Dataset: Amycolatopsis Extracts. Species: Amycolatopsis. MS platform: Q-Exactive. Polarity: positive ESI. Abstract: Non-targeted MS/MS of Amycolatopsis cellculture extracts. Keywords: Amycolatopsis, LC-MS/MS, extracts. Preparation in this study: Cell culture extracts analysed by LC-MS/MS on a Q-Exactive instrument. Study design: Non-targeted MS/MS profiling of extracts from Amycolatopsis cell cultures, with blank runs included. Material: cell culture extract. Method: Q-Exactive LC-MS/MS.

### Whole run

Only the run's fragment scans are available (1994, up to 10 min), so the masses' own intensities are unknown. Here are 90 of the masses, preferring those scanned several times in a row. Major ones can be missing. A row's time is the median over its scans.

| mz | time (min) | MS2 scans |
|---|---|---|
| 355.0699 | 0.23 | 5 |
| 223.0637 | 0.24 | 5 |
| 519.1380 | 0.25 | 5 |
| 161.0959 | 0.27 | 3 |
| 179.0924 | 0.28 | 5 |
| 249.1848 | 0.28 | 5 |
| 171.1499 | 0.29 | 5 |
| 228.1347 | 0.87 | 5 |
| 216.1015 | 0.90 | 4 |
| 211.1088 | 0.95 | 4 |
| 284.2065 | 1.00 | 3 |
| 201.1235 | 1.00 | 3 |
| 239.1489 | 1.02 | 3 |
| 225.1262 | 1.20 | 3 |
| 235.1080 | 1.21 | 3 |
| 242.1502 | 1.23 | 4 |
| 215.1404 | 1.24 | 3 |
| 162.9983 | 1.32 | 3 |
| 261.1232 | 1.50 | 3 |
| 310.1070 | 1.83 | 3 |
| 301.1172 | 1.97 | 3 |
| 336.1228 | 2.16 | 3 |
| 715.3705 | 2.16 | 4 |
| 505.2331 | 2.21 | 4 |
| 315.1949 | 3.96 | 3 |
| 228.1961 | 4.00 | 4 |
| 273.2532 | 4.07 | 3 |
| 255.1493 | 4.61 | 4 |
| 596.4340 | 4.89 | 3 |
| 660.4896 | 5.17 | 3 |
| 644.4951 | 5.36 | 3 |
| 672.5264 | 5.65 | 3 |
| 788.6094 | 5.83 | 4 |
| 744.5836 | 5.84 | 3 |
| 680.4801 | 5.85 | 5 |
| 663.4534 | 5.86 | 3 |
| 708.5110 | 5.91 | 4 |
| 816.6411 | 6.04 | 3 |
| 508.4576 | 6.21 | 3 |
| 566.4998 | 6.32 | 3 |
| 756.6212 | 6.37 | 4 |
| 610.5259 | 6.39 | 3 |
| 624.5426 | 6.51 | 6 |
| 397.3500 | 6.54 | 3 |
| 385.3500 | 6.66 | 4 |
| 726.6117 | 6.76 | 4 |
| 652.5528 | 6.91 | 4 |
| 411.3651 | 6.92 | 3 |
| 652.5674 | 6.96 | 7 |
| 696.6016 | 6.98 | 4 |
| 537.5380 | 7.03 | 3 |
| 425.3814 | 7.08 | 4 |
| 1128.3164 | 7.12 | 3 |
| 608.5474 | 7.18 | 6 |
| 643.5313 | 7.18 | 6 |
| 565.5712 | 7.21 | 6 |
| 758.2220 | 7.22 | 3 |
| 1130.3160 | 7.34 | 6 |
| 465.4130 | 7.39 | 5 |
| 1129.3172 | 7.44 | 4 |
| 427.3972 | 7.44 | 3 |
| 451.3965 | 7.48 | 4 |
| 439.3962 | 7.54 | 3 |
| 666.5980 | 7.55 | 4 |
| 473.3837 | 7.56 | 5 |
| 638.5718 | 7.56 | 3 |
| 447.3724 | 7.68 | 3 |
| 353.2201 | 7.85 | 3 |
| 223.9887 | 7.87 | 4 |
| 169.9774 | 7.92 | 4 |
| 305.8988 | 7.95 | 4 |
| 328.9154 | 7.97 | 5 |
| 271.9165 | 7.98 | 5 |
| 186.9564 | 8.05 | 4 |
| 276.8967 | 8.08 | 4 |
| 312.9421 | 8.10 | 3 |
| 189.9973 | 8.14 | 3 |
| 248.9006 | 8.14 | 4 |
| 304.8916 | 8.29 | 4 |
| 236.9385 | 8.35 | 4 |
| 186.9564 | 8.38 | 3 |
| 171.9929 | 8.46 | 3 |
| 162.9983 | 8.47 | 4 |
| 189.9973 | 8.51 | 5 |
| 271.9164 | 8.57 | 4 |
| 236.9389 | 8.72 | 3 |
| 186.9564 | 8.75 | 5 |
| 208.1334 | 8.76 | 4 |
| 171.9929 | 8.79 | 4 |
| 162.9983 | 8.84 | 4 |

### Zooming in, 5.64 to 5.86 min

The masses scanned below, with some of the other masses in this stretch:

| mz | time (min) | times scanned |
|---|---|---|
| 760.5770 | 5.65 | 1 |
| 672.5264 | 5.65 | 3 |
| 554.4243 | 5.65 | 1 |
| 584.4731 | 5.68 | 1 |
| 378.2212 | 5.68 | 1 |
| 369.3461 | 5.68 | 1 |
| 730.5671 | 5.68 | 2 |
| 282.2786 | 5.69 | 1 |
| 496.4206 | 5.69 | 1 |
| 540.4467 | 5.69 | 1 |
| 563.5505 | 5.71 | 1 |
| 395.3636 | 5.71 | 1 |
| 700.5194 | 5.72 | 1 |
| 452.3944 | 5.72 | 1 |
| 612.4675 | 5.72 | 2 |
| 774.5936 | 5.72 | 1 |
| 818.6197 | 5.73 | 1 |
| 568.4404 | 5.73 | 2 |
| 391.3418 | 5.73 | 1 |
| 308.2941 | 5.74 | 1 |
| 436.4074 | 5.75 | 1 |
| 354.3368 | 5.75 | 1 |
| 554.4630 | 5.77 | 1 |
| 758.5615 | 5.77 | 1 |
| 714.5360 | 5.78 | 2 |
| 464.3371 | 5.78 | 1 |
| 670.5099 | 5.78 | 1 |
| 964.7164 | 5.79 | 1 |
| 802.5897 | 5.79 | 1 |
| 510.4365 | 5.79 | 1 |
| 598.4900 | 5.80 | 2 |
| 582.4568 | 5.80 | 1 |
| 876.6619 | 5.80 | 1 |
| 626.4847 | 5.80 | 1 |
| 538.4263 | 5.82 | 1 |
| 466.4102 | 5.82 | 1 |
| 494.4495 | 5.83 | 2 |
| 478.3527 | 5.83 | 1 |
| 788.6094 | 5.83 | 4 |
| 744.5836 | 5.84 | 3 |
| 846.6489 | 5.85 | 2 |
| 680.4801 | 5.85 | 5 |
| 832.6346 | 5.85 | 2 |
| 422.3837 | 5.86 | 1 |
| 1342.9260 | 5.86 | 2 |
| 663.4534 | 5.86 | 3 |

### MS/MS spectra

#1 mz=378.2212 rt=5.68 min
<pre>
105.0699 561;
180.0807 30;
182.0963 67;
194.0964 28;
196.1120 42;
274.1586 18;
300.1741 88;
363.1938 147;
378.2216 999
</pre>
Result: C28H28N+; most likely C28H27N as [M+H]+. No structure assigned. Likely class: Benzene and substituted derivatives.
Candidates for C28H27N [M+H]+, with the chance of each:
0.30 4-(1-phenylethyl)-N-[4-(1-phenylethyl)phenyl]aniline, CC(c1ccccc1)c1ccc(Nc2ccc(C(C)c3ccccc3)cc2)cc1
0.11 2-(1-phenylethyl)-N-[2-(1-phenylethyl)phenyl]aniline, CC(c1ccccc1)c1ccccc1Nc1ccccc1C(C)c1ccccc1
0.06 3-(1-phenylethyl)-N-[3-(1-phenylethyl)phenyl]aniline, CC(c1ccccc1)c1cccc(Nc2cccc(C(C)c3ccccc3)c2)c1
0.53 something else
Peak assignments:
m/z 105.0699 C8H9+
m/z 180.0807 C13H10N+
m/z 182.0963 C13H12N+
m/z 194.0964 C14H12N+
m/z 196.1120 C14H14N+
m/z 300.1741 C22H22N+ (C6H6 lost)
m/z 378.2216 C28H28N+ precursor

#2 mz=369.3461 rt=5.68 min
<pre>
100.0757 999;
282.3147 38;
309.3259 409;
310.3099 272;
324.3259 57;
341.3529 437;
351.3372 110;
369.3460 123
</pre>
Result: Precursor loses H2O to 351.3372, CO to 341.3529, C2H4O2 to 309.3259. Tentative formulas, best first: C22H45N2O2+ 0.86. The first would be C22H44N2O2 as [M+H]+. Under C22H45N2O2+: fragment formulas: 351.3372 C22H43N2O+, 341.3529 C21H45N2O+, 324.3259 C21H42NO+, 310.3099 C20H40NO+, 309.3259 C20H41N2+, 100.0757 C5H10NO+.

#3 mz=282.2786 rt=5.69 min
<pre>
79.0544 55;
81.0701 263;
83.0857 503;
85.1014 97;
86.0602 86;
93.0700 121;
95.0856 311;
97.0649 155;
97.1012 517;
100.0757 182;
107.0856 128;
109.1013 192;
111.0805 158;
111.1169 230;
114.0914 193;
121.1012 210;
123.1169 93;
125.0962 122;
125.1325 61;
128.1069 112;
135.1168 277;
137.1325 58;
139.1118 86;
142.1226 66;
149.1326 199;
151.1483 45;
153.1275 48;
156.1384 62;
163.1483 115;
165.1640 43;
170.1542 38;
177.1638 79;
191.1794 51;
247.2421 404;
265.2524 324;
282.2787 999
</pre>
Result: Composition C18H36NO+; not identified further. Likely class: Fatty Acyls.
Peak assignments:
m/z 79.0544 C6H7+
m/z 81.0701 C6H9+
m/z 83.0857 C6H11+
m/z 85.1014 C6H13+
m/z 86.0602 C4H8NO+
m/z 93.0700 C7H9+
m/z 95.0856 C7H11+
m/z 97.0649 C6H9O+
m/z 97.1012 C7H13+
m/z 100.0757 C5H10NO+
m/z 107.0856 C8H11+
m/z 109.1013 C8H13+
m/z 111.0805 C7H11O+
m/z 111.1169 C8H15+
m/z 114.0914 C6H12NO+
m/z 121.1012 C9H13+
m/z 123.1169 C9H15+
m/z 125.0962 C8H13O+
m/z 125.1325 C9H17+
m/z 128.1069 C7H14NO+
m/z 135.1168 C10H15+
m/z 137.1325 C10H17+
m/z 139.1118 C9H15O+
m/z 142.1226 C8H16NO+
m/z 149.1326 C11H17+
m/z 151.1483 C11H19+
m/z 153.1275 C10H17O+
m/z 156.1384 C9H18NO+
m/z 165.1640 C12H21+
m/z 170.1542 C10H20NO+
m/z 247.2421 C18H31+ (H2O + NH3 lost)
m/z 265.2524 C18H33O+ (NH3 lost)
m/z 282.2787 C18H36NO+ precursor

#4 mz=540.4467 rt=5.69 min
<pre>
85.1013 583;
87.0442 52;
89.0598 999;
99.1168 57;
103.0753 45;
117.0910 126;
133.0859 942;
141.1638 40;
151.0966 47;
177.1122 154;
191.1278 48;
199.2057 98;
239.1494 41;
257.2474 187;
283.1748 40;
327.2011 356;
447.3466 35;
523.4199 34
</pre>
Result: C28H62NO8+; most likely C28H58O8 as [M+NH4]+. No structure assigned. Likely class: Organooxygen compounds.
Candidates for C28H58O8 [M+NH4]+, with the chance of each:
0.52 CCCCCCCCCCCCCCOCCOCCOCCOCCOCCOCCOCCO
0.48 something else
Peak assignments:
m/z 85.1013 C6H13+
m/z 87.0442 C4H7O2+
m/z 99.1168 C7H15+
m/z 103.0753 C5H11O2+
m/z 117.0910 C6H13O2+
m/z 151.0966 C6H15O4+
m/z 191.1278 C9H19O4+
m/z 199.2057 C13H27O+
m/z 239.1494 C10H23O6+
m/z 257.2474 C16H33O2+
m/z 327.2011 C14H31O8+

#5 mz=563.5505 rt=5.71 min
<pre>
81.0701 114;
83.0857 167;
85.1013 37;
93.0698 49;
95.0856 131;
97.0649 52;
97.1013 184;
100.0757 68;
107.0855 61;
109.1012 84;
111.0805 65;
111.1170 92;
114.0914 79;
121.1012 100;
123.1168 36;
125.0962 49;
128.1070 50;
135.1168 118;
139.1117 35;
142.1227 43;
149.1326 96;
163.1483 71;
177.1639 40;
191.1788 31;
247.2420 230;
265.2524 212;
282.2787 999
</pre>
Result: Composition C36H71N2O2+; not identified further. Likely class: Fatty Acyls.
Peak assignments:
m/z 81.0701 C6H9+
m/z 83.0857 C6H11+
m/z 93.0698 C7H9+
m/z 95.0856 C7H11+
m/z 97.0649 C6H9O+
m/z 97.1013 C7H13+
m/z 100.0757 C5H10NO+
m/z 107.0855 C8H11+
m/z 109.1012 C8H13+
m/z 111.0805 C7H11O+
m/z 111.1170 C8H15+
m/z 114.0914 C6H12NO+
m/z 121.1012 C9H13+
m/z 125.0962 C8H13O+
m/z 128.1070 C7H14NO+
m/z 135.1168 C10H15+
m/z 142.1227 C8H16NO+
m/z 149.1326 C11H17+
m/z 163.1483 C12H19+
m/z 247.2420 C18H31+
m/z 265.2524 C18H33O+
m/z 282.2787 C18H36NO+

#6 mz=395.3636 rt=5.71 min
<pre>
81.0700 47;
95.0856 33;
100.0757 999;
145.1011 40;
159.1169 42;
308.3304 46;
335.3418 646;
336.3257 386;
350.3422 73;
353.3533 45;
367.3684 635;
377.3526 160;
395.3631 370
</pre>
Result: Composition C24H47N2O2+; not identified further.
Peak assignments:
m/z 81.0700 C6H9+
m/z 100.0757 C5H10NO+
m/z 145.1011 C11H13+
m/z 159.1169 C12H15+
m/z 308.3304 C21H42N+ (C3H5NO2 lost)
m/z 335.3418 C22H43N2+ (C2H4O2 lost)
m/z 336.3257 C22H42NO+ (C2H5NO lost)
m/z 350.3422 C23H44NO+ (CH3NO lost)
m/z 353.3533 C22H45N2O+ (C2H2O lost)
m/z 367.3684 C23H47N2O+ (CO lost)
m/z 377.3526 C24H45N2O+ (H2O lost)
m/z 395.3631 C24H47N2O2+ precursor

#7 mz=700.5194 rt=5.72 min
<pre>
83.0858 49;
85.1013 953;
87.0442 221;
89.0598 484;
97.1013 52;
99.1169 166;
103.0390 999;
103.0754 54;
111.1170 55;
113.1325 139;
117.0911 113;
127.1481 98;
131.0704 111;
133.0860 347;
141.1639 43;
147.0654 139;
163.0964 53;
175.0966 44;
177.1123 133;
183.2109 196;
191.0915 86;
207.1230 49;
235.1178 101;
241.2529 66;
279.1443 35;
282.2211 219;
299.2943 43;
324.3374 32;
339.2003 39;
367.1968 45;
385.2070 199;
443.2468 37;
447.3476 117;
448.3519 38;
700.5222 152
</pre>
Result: Composition C35H74NO12+; not identified further.
Peak assignments:
m/z 83.0858 C6H11+
m/z 85.1013 C6H13+
m/z 87.0442 C4H7O2+
m/z 89.0598 C4H9O2+
m/z 97.1013 C7H13+
m/z 99.1169 C7H15+
m/z 103.0390 C4H7O3+
m/z 103.0754 C5H11O2+
m/z 111.1170 C8H15+
m/z 113.1325 C8H17+
m/z 117.0911 C6H13O2+
m/z 127.1481 C9H19+
m/z 131.0704 C6H11O3+
m/z 133.0860 C6H13O3+
m/z 141.1639 C10H21+
m/z 147.0654 C6H11O4+
m/z 163.0964 C7H15O4+
m/z 175.0966 C8H15O4+
m/z 177.1123 C8H17O4+
m/z 183.2109 C13H27+
m/z 191.0915 C8H15O5+
m/z 207.1230 C9H19O5+
m/z 235.1178 C10H19O6+
m/z 241.2529 C16H33O+
m/z 282.2211 C20H28N+
m/z 299.2943 C19H39O2+
m/z 367.1968 C16H31O9+
m/z 385.2070 C16H33O10+
m/z 700.5222 C35H74NO12+ precursor

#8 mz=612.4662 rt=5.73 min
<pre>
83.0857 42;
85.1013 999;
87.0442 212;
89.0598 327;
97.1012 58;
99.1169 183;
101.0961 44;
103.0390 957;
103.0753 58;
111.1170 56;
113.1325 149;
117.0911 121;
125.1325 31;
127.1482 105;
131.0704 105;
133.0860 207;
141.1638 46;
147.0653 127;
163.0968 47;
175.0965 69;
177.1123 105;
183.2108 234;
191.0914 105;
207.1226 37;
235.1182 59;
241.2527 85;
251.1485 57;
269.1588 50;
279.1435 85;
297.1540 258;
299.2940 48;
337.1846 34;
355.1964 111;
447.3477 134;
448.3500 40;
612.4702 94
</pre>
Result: C31H66NO10+; most likely C31H62O10 as [M+NH4]+. No structure assigned. Likely class: Carboxylic acids and derivatives.
Peak assignments:
m/z 83.0857 C6H11+
m/z 85.1013 C6H13+
m/z 87.0442 C4H7O2+
m/z 89.0598 C4H9O2+
m/z 97.1012 C7H13+
m/z 99.1169 C7H15+
m/z 101.0961 C6H13O+
m/z 103.0390 C4H7O3+
m/z 103.0753 C5H11O2+
m/z 111.1170 C8H15+
m/z 113.1325 C8H17+
m/z 117.0911 C6H13O2+
m/z 127.1482 C9H19+
m/z 131.0704 C6H11O3+
m/z 133.0860 C6H13O3+
m/z 141.1638 C10H21+
m/z 147.0653 C6H11O4+
m/z 163.0968 C7H15O4+
m/z 175.0965 C8H15O4+
m/z 177.1123 C8H17O4+
m/z 183.2108 C13H27+
m/z 191.0914 C8H15O5+
m/z 235.1182 C10H19O6+
m/z 241.2527 C16H33O+
m/z 251.1485 C11H23O6+
m/z 269.1588 C11H25O7+
m/z 279.1435 C12H23O7+
m/z 297.1540 C12H25O8+
m/z 299.2940 C19H39O2+
m/z 355.1964 C15H31O9+
m/z 612.4702 C31H66NO10+ precursor

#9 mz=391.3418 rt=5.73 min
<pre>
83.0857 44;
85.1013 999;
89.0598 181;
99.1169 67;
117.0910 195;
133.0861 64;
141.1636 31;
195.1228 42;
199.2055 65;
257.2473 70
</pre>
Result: C22H47O5+; most likely C22H46O5 as [M+H]+. No structure assigned. Likely class: Organooxygen compounds.
Candidates for C22H46O5 [M+H]+, with the chance of each:
0.43 CCCCCCCCCCOCC(C)OCC(C)OCC(C)OCC(C)O
0.18 2-[2-[2-(2-tetradecoxyethoxy)ethoxy]ethoxy]ethanol, CCCCCCCCCCCCCCOCCOCCOCCOCCO
0.07 2-[2-[2-(2-decoxypropoxy)propoxy]propoxy]propan-1-ol, CCCCCCCCCCOC(C)COC(C)COC(C)COC(C)CO
0.05 1-[2-[2-[2-(2-butoxyethoxy)ethoxy]ethoxy]ethoxy]decane, CCCCCCCCCCOCCOCCOCCOCCOCCCC
0.27 something else
Peak assignments:
m/z 83.0857 C6H11+
m/z 85.1013 C6H13+
m/z 99.1169 C7H15+
m/z 117.0910 C6H13O2+
m/z 195.1228 C8H19O5+
m/z 199.2055 C13H27O+
m/z 257.2473 C16H33O2+

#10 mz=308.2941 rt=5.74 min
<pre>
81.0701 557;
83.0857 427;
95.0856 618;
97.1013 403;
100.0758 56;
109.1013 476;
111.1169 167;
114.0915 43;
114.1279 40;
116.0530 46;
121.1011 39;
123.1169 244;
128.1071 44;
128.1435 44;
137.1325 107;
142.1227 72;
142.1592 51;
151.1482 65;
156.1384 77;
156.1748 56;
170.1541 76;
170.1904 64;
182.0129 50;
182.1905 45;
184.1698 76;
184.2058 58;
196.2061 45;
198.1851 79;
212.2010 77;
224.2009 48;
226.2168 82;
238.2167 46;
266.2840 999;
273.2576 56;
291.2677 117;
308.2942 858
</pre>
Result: Composition C20H38NO+; not identified further.
Candidates for C20H37NO [M+H]+, with the chance of each:
0.40 N-[(9Z,12Z)-octadeca-9,12-dienyl]acetamide, CCCCCC=CCC=CCCCCCCCCNC(C)=O
0.60 something else
Peak assignments:
m/z 81.0701 C6H9+
m/z 83.0857 C6H11+
m/z 95.0856 C7H11+
m/z 97.1013 C7H13+
m/z 100.0758 C5H10NO+
m/z 109.1013 C8H13+
m/z 111.1169 C8H15+
m/z 114.0915 C6H12NO+
m/z 114.1279 C7H16N+
m/z 123.1169 C9H15+
m/z 128.1071 C7H14NO+
m/z 128.1435 C8H18N+
m/z 137.1325 C10H17+
m/z 142.1227 C8H16NO+
m/z 142.1592 C9H20N+
m/z 151.1482 C11H19+
m/z 156.1384 C9H18NO+
m/z 156.1748 C10H22N+
m/z 170.1541 C10H20NO+
m/z 170.1904 C11H24N+
m/z 182.1905 C12H24N+
m/z 184.1698 C11H22NO+
m/z 184.2058 C12H26N+
m/z 196.2061 C13H26N+
m/z 198.1851 C12H24NO+
m/z 212.2010 C13H26NO+ (C7H12 lost)
m/z 224.2009 C14H26NO+ (C6H12 lost)
m/z 226.2168 C14H28NO+ (C6H10 lost)
m/z 238.2167 C15H28NO+ (C5H10 lost)
m/z 266.2840 C18H36N+ (C2H2O lost)
m/z 273.2576 C20H33+ (H2O + NH3 lost)
m/z 291.2677 C20H35O+ (NH3 lost)
m/z 308.2942 C20H38NO+ precursor

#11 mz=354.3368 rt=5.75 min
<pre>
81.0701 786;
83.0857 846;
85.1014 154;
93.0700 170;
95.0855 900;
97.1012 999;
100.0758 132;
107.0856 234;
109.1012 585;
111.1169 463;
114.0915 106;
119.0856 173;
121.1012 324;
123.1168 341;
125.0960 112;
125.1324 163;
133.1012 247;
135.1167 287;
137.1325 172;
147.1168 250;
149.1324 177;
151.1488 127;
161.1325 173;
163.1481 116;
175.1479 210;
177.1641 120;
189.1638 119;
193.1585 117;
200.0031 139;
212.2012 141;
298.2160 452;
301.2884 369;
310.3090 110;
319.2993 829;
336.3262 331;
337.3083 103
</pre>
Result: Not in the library, but it fragments like a known compound (NCCCCCCCCCCCCCCCC(=O)C1CCCCC1) offset by +15.9949 = +O. That gives C22H43NO2 ([M+H]+). Treat the relationship as a lead only.
Peak assignments:
m/z 81.0701 C6H9+
m/z 83.0857 C6H11+
m/z 85.1014 C6H13+
m/z 93.0700 C7H9+
m/z 95.0855 C7H11+
m/z 97.1012 C7H13+
m/z 100.0758 C5H10NO+
m/z 107.0856 C8H11+
m/z 109.1012 C8H13+
m/z 111.1169 C8H15+
m/z 114.0915 C6H12NO+
m/z 121.1012 C9H13+
m/z 123.1168 C9H15+
m/z 125.0960 C8H13O+
m/z 125.1324 C9H17+
m/z 135.1167 C10H15+
m/z 149.1324 C11H17+
m/z 163.1481 C12H19+
m/z 319.2993 C22H39O+ (H2O + NH3 lost)
m/z 337.3083 C22H41O2+ (NH3 lost)

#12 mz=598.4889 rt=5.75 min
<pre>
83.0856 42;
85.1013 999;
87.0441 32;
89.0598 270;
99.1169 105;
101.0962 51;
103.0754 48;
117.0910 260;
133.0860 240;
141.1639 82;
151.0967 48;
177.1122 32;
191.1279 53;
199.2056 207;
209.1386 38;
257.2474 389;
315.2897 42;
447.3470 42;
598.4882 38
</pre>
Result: C31H68NO9+; most likely C31H64O9 as [M+NH4]+. No structure assigned.
Candidates for C31H64O9 [M+NH4]+, with the chance of each:
0.22 CCCCCCCCCCOCC(C)OCC(C)OCC(C)OCC(C)OCC(C)OCCOCCOCCO (in silico)
0.78 something else
Peak assignments:
m/z 83.0856 C6H11+
m/z 85.1013 C6H13+
m/z 99.1169 C7H15+
m/z 101.0962 C6H13O+
m/z 103.0754 C5H11O2+
m/z 117.0910 C6H13O2+
m/z 141.1639 C10H21+
m/z 151.0967 C6H15O4+
m/z 191.1279 C9H19O4+
m/z 199.2056 C13H27O+
m/z 257.2474 C16H33O2+
m/z 315.2897 C19H39O3+
m/z 598.4882 C31H68NO9+ precursor

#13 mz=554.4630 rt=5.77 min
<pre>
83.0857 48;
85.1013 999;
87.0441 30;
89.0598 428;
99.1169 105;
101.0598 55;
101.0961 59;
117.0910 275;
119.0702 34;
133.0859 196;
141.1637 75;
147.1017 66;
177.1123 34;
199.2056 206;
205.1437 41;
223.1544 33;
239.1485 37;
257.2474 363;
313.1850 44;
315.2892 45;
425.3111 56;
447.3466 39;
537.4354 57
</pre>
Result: C29H64NO8+; most likely C29H60O8 as [M+NH4]+. No structure assigned. Likely class: Organooxygen compounds.
Candidates for C29H60O8 [M+NH4]+, with the chance of each:
0.22 CCCCCCCCCCOCC(C)OCC(C)OCC(C)OCC(C)OCC(C)OCCOCCO (in silico)
0.78 something else
Peak assignments:
m/z 83.0857 C6H11+
m/z 85.1013 C6H13+
m/z 99.1169 C7H15+
m/z 101.0598 C5H9O2+
m/z 101.0961 C6H13O+
m/z 117.0910 C6H13O2+
m/z 141.1637 C10H21+
m/z 147.1017 C7H15O3+
m/z 199.2056 C13H27O+
m/z 205.1437 C10H21O4+
m/z 257.2474 C16H33O2+
m/z 313.1850 C13H29O8+
m/z 425.3111 C21H45O8+
m/z 537.4354 C29H61O8+ (NH3 lost)

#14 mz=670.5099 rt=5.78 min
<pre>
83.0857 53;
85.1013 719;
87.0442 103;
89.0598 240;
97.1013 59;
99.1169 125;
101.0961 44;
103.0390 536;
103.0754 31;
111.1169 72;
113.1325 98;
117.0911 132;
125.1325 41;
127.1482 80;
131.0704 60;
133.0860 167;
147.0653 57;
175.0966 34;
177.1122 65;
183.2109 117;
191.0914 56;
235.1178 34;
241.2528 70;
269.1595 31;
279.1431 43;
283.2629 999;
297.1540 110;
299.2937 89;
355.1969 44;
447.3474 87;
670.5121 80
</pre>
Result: C34H72NO11+; most likely C34H68O11 as [M+NH4]+. No structure assigned. Likely class: Carboxylic acids and derivatives.
Candidates for C34H68O11 [M+NH4]+, with the chance of each:
0.15 CCCCCCCCCCCCCOCC(C)OCC(C)OCC(C)OCCOCCOCCOCCOCCOCC(=O)O (in silico)
0.85 something else
Peak assignments:
m/z 83.0857 C6H11+
m/z 85.1013 C6H13+
m/z 87.0442 C4H7O2+
m/z 89.0598 C4H9O2+
m/z 97.1013 C7H13+
m/z 99.1169 C7H15+
m/z 101.0961 C6H13O+
m/z 103.0390 C4H7O3+
m/z 111.1169 C8H15+
m/z 113.1325 C8H17+
m/z 117.0911 C6H13O2+
m/z 125.1325 C9H17+
m/z 127.1482 C9H19+
m/z 131.0704 C6H11O3+
m/z 133.0860 C6H13O3+
m/z 147.0653 C6H11O4+
m/z 177.1122 C8H17O4+
m/z 183.2109 C13H27+
m/z 191.0914 C8H15O5+
m/z 241.2528 C16H33O+
m/z 279.1431 C12H23O7+
m/z 283.2629 C18H35O2+
m/z 297.1540 C12H25O8+
m/z 299.2937 C19H39O2+
m/z 355.1969 C15H31O9+
m/z 670.5121 C34H72NO11+ precursor

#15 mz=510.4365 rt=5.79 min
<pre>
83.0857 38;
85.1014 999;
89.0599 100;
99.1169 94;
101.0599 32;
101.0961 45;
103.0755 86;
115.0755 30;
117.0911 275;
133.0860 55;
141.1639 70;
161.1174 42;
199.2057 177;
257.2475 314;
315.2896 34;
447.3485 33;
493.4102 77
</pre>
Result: C27H60NO7+; most likely C27H56O7 as [M+NH4]+. No structure assigned. Likely class: Organooxygen compounds.
Candidates for C27H56O7 [M+NH4]+, with the chance of each:
0.16 CCCCCCCCCCOCC(C)OCC(C)OCC(C)OCC(C)OCC(C)OCCO (in silico)
0.03 CCCCCCCCCCOCC(C)OCC(C)OCC(C)OCC(C)OCCOCCOC (in silico)
0.81 something else
Peak assignments:
m/z 85.1014 C6H13+
m/z 99.1169 C7H15+
m/z 101.0961 C6H13O+
m/z 103.0755 C5H11O2+
m/z 117.0911 C6H13O2+
m/z 141.1639 C10H21+
m/z 161.1174 C8H17O3+
m/z 199.2057 C13H27O+
m/z 257.2475 C16H33O2+
m/z 493.4102 C27H57O7+ (NH3 lost)

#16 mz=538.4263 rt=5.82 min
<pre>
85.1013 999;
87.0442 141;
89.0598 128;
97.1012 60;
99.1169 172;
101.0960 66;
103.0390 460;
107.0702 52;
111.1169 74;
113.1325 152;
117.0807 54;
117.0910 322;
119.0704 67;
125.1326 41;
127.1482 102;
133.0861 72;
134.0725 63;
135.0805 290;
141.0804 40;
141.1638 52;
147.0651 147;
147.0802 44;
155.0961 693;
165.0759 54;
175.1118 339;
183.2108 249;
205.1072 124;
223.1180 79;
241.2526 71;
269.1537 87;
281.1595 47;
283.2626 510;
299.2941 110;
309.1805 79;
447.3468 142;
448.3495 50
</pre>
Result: Low-mass fragments fit 141.1638 C10H21+, 127.1482 C9H19+, 119.0704 C5H11O3+, 113.1325 C8H17+, 111.1169 C8H15+, 107.0702 C4H11O3+, 103.0390 C4H7O3+, 99.1169 C7H15+, 97.1012 C7H13+, 89.0598 C4H9O2+, 87.0442 C4H7O2+, 85.1013 C6H13+.

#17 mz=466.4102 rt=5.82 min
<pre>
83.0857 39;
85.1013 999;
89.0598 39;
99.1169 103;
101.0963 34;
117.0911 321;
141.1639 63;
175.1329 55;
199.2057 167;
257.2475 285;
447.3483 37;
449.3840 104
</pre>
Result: C25H56NO6+; most likely C25H52O6 as [M+NH4]+. No structure assigned. Likely class: Organooxygen compounds.
Candidates for C25H52O6 [M+NH4]+, with the chance of each:
0.19 CCCCCCCCCCOCC(C)OCC(C)OCC(C)OCC(C)OCC(C)O (in silico)
0.04 CCCCCCCCCCOC(C)COC(C)COC(C)COC(C)COC(C)CO
0.77 something else
Peak assignments:
m/z 85.1013 C6H13+
m/z 99.1169 C7H15+
m/z 117.0911 C6H13O2+
m/z 141.1639 C10H21+
m/z 175.1329 C9H19O3+
m/z 199.2057 C13H27O+
m/z 449.3840 C25H53O6+ (NH3 lost)

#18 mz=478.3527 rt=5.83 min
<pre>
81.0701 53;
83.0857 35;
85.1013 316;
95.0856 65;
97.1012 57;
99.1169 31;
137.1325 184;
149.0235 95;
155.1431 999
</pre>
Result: Composition C28H48NO5+; not identified further.
Peak assignments:
m/z 81.0701 C6H9+
m/z 85.1013 C6H13+
m/z 95.0856 C7H11+
m/z 97.1012 C7H13+
m/z 137.1325 C10H17+
m/z 149.0235 C8H5O3+
m/z 155.1431 C10H19O+

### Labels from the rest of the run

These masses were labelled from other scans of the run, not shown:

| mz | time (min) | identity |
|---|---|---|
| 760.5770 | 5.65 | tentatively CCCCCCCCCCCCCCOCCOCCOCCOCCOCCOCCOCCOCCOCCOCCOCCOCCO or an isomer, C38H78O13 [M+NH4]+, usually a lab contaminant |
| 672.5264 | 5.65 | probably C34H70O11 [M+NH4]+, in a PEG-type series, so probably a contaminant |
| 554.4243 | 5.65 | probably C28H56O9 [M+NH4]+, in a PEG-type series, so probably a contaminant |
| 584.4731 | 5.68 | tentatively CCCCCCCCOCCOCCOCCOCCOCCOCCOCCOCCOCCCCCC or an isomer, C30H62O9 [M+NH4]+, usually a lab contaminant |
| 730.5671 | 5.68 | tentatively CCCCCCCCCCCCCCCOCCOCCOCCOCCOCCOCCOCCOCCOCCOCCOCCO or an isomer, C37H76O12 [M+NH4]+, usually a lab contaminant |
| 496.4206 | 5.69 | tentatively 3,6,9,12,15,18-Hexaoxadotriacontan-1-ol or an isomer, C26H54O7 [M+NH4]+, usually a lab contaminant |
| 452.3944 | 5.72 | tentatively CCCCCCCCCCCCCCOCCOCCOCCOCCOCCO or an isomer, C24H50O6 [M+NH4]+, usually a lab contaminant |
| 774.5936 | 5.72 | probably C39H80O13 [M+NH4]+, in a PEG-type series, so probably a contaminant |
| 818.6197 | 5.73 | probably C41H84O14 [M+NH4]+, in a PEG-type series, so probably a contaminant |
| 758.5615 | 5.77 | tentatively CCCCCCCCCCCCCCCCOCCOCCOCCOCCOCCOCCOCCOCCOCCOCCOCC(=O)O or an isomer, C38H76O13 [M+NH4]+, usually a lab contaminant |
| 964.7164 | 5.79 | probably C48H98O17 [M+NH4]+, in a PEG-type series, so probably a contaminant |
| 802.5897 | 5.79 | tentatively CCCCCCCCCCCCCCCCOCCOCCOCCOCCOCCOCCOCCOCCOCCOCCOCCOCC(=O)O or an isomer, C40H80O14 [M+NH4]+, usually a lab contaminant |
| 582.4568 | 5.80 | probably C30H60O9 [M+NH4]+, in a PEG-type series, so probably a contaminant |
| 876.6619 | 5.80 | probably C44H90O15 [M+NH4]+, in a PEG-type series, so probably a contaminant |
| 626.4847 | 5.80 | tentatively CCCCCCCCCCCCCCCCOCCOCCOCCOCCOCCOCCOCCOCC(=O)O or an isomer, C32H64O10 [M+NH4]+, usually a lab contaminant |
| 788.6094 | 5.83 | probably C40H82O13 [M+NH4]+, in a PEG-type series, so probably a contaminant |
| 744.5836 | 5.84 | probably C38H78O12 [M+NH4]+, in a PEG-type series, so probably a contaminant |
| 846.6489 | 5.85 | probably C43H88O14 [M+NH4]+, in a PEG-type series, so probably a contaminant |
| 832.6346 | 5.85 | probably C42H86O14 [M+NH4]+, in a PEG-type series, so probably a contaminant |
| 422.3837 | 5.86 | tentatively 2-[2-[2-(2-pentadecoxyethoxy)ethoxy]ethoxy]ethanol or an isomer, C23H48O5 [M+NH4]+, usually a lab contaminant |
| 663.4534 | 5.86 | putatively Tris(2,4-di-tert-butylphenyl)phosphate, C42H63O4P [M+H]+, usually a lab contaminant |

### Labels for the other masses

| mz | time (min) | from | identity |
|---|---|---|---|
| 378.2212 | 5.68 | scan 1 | probably C28H27N [M+H]+ |
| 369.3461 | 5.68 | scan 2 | not assigned |
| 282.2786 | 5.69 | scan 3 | C18H36NO+ |
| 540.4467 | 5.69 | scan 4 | probably C28H58O8 [M+NH4]+, in a PEG-type series, so probably a contaminant |
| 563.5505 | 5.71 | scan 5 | C36H71N2O2+ |
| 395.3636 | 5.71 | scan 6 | C24H47N2O2+ |
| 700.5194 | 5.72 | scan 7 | C35H74NO12+ |
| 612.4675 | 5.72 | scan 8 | probably C31H62O10 [M+NH4]+ |
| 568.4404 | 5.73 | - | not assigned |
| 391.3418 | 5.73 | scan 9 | probably C22H46O5 [M+H]+ |
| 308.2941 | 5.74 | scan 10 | C20H38NO+ |
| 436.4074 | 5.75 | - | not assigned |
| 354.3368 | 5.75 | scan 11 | probably C22H43NO2 [M+H]+ |
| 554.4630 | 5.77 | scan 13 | probably C29H60O8 [M+NH4]+, in a PEG-type series, so probably a contaminant |
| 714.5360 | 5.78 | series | probably a PEG-type polymer or detergent, in a series 44.026 Da apart in neutral mass |
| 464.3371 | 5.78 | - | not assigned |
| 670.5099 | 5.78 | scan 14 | probably C34H68O11 [M+NH4]+, in a PEG-type series, so probably a contaminant |
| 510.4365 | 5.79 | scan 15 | probably C27H56O7 [M+NH4]+, in a PEG-type series, so probably a contaminant |
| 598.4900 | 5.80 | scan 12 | probably C31H64O9 [M+NH4]+, in a PEG-type series, so probably a contaminant |
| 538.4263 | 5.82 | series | probably a PEG-type polymer or detergent, in a series 44.026 Da apart in neutral mass |
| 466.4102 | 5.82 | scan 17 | probably C25H52O6 [M+NH4]+, in a PEG-type series, so probably a contaminant |
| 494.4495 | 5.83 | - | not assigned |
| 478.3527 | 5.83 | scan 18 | C28H48NO5+ |
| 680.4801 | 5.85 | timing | probably [M+NH4]+ of the molecule that gives 663.4534 (putatively Tris(2,4-di-tert-butylphenyl)phosphate), usually a lab contaminant |
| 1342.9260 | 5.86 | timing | probably [2M+NH4]+ of the molecule that gives 663.4534 (putatively Tris(2,4-di-tert-butylphenyl)phosphate), usually a lab contaminant |

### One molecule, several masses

- At 5.86 min, 3 masses probably come from one molecule, putatively Tris(2,4-di-tert-butylphenyl)phosphate (C42H63O4P), usually a lab contaminant: 663.4534 [M+H]+, 680.4801 [M+NH4]+ and 1342.9260 [2M+NH4]+.